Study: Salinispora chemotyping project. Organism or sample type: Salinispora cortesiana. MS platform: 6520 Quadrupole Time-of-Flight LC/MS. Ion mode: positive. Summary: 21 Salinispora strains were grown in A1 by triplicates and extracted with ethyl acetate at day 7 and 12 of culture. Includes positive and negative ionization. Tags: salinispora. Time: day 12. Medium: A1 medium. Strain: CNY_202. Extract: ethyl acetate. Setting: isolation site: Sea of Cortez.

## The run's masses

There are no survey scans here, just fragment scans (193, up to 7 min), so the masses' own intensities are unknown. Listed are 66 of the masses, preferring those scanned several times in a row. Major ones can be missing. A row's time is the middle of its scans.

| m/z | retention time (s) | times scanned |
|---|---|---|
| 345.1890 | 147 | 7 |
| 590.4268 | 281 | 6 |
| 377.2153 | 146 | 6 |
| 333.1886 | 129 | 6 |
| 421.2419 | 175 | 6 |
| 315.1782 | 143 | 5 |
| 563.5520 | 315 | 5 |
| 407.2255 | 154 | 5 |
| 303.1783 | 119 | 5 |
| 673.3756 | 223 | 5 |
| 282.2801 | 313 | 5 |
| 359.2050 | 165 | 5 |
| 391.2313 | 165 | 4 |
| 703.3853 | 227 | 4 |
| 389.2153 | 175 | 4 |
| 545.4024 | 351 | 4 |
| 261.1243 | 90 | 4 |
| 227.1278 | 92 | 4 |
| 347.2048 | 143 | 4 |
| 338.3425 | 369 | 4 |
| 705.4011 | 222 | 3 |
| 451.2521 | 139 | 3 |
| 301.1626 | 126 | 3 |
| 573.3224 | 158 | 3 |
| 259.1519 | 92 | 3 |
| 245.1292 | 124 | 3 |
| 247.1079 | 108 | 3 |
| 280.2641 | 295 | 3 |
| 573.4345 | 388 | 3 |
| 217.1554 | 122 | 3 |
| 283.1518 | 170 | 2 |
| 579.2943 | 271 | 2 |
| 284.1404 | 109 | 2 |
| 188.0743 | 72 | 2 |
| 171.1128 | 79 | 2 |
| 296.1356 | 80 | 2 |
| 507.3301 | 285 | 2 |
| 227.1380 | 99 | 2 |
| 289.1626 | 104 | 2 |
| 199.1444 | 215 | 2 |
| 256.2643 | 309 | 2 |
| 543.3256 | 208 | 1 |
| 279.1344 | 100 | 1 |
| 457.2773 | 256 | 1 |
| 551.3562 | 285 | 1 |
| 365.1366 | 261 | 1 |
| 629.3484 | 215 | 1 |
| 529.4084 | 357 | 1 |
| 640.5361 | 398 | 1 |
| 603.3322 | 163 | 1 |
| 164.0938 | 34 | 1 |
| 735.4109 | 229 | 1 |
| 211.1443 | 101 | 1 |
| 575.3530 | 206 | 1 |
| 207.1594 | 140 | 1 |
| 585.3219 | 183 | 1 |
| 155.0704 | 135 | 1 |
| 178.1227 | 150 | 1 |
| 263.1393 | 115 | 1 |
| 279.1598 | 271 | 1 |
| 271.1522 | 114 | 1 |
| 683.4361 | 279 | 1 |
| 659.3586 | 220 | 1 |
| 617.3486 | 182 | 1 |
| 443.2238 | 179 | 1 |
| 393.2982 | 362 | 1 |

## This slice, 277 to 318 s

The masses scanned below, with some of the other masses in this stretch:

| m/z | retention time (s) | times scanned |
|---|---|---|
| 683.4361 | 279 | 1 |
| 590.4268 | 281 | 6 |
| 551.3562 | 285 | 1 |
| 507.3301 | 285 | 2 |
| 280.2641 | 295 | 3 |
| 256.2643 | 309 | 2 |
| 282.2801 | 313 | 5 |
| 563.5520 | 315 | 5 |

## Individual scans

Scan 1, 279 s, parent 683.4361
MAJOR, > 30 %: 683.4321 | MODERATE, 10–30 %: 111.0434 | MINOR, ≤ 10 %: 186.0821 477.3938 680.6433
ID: Tentatively CCCCCCCCCc1ccc(OCCOCCOCCOCCOCCOCCOCCOCCOCCOCCO)cc1 (C35H64O11, [M+Na]+). Another ion of the same compound would help confirm this. (p = 0.65)

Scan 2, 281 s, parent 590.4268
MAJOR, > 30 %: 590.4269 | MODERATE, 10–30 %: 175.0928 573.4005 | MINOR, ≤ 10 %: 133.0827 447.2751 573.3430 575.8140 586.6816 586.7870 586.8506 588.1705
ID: Neutral losses: NH3 to 573.4005. Tentative composition C31H60NO9+. This scan alone may not settle the call.

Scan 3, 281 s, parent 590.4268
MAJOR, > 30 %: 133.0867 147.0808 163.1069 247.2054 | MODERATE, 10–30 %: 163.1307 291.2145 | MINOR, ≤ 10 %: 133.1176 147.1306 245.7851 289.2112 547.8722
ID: Assigned ions: 291.2145 C15H31O5+, 247.2054 C17H27O+, 147.0808 C10H11O+. Tentatively CCCCCCCCCc1ccc(OCCOCCOCCOCCOCCOCCOCCOCCO)cc1 (C31H56O9, [M+NH4]+). (p = 0.65).
Possible structures for C31H56O9 [M+NH4]+ (probability):
CCCCCCCCCc1ccc(OCCOCCOCCOCCOCCOCCOCCOCCO)cc1 0.65
something else 0.35

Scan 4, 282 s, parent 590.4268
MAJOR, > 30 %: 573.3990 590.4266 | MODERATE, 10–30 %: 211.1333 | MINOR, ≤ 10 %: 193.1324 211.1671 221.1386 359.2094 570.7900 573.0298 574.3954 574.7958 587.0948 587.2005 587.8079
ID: Neutral losses: NH3 to 573.3990. Tentative composition C31H60NO9+. This scan alone may not settle the call. (p = 0.69).
Possible structures for C31H56O9 [M+NH4]+ (probability):
CCCCCCCCCc1ccc(OCCOCCOCCOCCOCCOCCOCCOCCO)cc1 0.29
something else 0.71

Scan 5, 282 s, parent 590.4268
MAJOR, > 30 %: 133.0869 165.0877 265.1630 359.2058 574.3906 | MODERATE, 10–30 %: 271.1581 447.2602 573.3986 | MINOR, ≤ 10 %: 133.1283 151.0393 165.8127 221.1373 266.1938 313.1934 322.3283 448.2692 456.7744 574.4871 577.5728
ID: Neutral losses: NH3 to 573.3986. Assigned ions: 359.2058 C18H31O7+, 265.1630 C12H25O6+. Tentative composition C31H60NO9+. (p = 0.77)

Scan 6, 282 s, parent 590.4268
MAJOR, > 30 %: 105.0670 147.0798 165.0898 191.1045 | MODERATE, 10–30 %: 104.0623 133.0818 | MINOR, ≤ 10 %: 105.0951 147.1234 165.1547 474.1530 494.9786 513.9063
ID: Peaks explained: 165.0898 C10H13O2+, 147.0798 C10H11O+. Ion C31H60NO9+, likely [M+NH4]+ of C31H56O9; structure open. (p = 0.71).
Possible structures for C31H56O9 [M+NH4]+ (probability):
CCCCCCCCCc1ccc(OCCOCCOCCOCCOCCOCCOCCOCCO)cc1 0.46
something else 0.54

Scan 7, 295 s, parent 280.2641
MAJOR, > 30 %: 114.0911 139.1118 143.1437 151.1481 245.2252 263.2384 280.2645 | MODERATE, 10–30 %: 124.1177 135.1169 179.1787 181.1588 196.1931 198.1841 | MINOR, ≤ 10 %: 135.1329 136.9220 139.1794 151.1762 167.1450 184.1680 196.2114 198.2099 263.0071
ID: Neutral losses: H2O + NH3 to 245.2252. Fragments: 263.2384 C18H31O+, 245.2252 C18H29+. Probably FA 18:2 amide, C18H33NO, as [M+H]+. (p = 0.84)

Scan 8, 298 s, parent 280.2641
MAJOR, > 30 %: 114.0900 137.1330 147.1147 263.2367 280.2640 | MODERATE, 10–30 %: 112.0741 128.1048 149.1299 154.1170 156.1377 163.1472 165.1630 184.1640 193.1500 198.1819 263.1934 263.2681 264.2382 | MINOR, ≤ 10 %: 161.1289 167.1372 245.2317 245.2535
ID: Neutral losses: NH3 to 263.2367. Fragments: 263.2367 C18H31O+, 165.1630 C12H21+, 137.1330 C10H17+, 114.0900 C6H12NO+. A weak lead: FA 18:2 amide, C18H33NO, [M+H]+.

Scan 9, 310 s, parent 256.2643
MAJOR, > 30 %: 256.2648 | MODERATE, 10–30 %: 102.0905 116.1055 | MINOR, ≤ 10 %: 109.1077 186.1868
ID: Composition C16H34NO+; not identified further. This scan alone may not settle the call.

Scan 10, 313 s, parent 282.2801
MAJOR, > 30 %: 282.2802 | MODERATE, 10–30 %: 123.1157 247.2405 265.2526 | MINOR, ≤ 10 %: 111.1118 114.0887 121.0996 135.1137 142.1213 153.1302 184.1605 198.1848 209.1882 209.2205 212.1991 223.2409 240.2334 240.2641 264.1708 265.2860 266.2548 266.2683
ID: Neutral losses: NH3 to 265.2526, H2O + NH3 to 247.2405. Assigned product ions: 265.2526 C18H33O+, 247.2405 C18H31+, 123.1157 C9H15+. A weak lead: FA 18:1 amide, C18H35NO, [M+H]+. (p = 0.53)

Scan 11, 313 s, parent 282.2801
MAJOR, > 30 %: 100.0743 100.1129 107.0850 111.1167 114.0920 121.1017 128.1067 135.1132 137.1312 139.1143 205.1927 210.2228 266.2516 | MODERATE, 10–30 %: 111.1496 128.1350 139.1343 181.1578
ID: Assigned ions: 111.1167 C8H15+, 107.0850 C8H11+. Ion C18H36NO+, likely [M+H]+ of C18H35NO; structure open. (p = 0.79).
Possible structures for C18H35NO [M+H]+ (probability):
amylamine-C13:1, C=CCCCCCCCCCCC(=O)NCCCCC 0.33
CCCCCCCCCCCCCCC(=O)NC1CC1 (in silico) 0.03
something else 0.64

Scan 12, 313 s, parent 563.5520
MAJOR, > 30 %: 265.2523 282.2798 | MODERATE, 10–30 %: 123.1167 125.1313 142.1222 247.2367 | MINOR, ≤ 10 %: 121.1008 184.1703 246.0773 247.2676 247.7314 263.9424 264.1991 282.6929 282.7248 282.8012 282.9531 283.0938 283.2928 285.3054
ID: Elutes with scan 10, and together they fit one molecule, C18H35NO, as [M+H]+ there and [2M+H]+ here. That would make the ion C36H71N2O2+.

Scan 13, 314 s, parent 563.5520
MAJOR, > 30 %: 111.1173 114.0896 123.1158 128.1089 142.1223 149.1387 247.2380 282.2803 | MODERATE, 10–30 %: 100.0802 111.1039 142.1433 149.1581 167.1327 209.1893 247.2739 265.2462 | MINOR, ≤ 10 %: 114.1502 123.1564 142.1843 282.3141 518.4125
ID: Appears at about the same time as scan 10, and the two masses fit one molecule, C18H35NO, as [M+H]+ there and [2M+H]+ here. That would make the ion C36H71N2O2+.

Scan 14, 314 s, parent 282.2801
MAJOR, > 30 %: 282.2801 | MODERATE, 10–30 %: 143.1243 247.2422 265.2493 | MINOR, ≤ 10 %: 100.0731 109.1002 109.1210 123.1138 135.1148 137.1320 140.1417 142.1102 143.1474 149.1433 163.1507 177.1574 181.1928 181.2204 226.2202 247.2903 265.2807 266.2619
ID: Neutral losses: H2O + NH3 to 247.2422. Composition C18H36NO+; not identified further. This scan alone may not settle the call.

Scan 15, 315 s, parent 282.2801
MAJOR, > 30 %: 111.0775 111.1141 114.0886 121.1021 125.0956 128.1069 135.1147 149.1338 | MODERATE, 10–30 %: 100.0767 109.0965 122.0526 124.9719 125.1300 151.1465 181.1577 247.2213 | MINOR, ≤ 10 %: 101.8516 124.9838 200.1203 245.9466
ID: Assigned ions: 125.0956 C8H13O+, 121.1021 C9H13+. Ion C18H36NO+, likely [M+H]+ of C18H35NO; structure open. Much of the strong signal is not assigned to this ion.

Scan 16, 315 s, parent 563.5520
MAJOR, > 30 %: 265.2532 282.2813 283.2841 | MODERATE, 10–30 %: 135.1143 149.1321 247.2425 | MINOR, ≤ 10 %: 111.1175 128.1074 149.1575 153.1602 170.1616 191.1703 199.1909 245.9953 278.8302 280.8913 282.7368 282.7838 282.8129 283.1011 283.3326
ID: Appears at about the same time as scan 10, and the two masses fit one molecule, C18H35NO, as [M+H]+ there and [2M+H]+ here. So this ion is probably C36H71N2O2+.

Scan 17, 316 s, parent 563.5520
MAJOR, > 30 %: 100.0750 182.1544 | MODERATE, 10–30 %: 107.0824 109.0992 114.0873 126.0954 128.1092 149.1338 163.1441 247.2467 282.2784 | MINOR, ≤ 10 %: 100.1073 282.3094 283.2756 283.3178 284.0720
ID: Comes out with scan 10, and the two masses fit one molecule, C18H35NO, as [M+H]+ there and [2M+H]+ here. So this ion is probably C36H71N2O2+.

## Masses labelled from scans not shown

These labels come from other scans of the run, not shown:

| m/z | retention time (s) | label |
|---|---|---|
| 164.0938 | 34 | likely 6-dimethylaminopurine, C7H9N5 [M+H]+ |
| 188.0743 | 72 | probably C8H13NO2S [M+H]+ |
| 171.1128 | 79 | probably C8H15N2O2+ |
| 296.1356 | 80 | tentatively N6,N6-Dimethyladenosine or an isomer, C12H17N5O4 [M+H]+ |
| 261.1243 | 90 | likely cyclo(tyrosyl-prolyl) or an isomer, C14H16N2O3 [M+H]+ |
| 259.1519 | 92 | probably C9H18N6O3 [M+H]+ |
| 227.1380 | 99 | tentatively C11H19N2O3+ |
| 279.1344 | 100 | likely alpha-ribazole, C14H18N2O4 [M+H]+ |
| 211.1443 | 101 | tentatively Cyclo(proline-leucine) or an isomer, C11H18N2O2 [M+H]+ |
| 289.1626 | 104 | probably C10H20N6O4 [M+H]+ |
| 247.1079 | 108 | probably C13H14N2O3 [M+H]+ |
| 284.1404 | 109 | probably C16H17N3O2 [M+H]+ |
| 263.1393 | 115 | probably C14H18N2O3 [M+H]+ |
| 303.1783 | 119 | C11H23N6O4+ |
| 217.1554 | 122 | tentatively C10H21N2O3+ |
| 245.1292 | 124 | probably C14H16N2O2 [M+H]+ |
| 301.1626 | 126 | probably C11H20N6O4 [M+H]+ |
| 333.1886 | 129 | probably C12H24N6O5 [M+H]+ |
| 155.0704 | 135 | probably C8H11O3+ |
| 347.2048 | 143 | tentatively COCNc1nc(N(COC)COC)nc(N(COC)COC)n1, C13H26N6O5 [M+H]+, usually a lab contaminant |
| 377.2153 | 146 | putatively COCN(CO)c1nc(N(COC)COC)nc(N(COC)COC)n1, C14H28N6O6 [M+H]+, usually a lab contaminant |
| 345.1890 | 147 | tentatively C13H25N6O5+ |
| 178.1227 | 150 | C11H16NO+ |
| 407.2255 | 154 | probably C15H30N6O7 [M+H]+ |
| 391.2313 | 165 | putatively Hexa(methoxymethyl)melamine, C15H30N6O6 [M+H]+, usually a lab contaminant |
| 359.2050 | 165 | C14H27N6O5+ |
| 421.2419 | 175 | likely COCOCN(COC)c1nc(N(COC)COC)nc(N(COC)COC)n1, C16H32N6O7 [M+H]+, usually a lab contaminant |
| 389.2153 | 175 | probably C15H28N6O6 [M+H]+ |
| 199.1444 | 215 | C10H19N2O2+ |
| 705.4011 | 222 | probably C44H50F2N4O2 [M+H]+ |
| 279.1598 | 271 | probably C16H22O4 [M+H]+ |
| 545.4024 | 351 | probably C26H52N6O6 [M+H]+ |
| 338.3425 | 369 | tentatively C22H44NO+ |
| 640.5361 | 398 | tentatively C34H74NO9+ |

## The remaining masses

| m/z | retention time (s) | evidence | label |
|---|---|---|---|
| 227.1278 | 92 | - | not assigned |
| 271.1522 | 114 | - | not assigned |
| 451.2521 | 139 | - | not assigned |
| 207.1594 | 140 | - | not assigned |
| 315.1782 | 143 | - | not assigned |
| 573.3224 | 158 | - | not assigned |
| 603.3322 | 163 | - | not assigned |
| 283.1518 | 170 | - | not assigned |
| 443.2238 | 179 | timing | probably [M+Na]+ of the molecule that gives 421.2419 (likely COCOCN(COC)c1nc(N(COC)COC)nc(N(COC)COC)n1), usually a lab contaminant |
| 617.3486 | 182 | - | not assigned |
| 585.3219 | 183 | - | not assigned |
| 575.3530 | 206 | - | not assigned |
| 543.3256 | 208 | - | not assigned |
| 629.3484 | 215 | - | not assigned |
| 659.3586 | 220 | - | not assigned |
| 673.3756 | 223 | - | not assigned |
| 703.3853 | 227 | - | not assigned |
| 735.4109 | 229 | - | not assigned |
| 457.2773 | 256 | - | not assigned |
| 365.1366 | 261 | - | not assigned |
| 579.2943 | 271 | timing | probably [2M+Na]+ of the molecule that gives 279.1598 (C16H22O4) |
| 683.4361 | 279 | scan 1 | tentatively CCCCCCCCCc1ccc(OCCOCCOCCOCCOCCOCCOCCOCCOCCOCCO)cc1, C35H64O11 [M+Na]+, usually a lab contaminant |
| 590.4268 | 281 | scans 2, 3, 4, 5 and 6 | tentatively CCCCCCCCCc1ccc(OCCOCCOCCOCCOCCOCCOCCOCCO)cc1, C31H56O9 [M+NH4]+, usually a lab contaminant |
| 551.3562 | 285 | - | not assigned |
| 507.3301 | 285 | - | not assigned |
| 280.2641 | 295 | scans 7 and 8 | likely FA 18:2 amide, C18H33NO [M+H]+ |
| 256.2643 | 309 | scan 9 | probably C16H34NO+ |
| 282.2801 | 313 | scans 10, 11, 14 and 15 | tentatively FA 18:1 amide, C18H35NO [M+H]+, usually a lab contaminant |
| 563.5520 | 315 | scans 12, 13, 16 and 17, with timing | probably [2M+H]+ of the molecule that gives 282.2801 (tentatively FA 18:1 amide), usually a lab contaminant |
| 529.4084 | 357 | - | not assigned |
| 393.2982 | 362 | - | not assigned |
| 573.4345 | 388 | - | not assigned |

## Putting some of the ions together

- At 175 s, 2 masses probably come from one molecule, likely COCOCN(COC)c1nc(N(COC)COC)nc(N(COC)COC)n1 (C16H32N6O7), usually a lab contaminant: 421.2419 [M+H]+ and 443.2238 [M+Na]+.
- At 271 s, 2 masses probably come from one molecule, C16H22O4: 279.1598 [M+H]+ and 579.2943 [2M+Na]+.
- At 313 s, 2 masses probably come from one molecule, tentatively FA 18:1 amide (C18H35NO), usually a lab contaminant: 282.2801 [M+H]+ and 563.5520 [2M+H]+.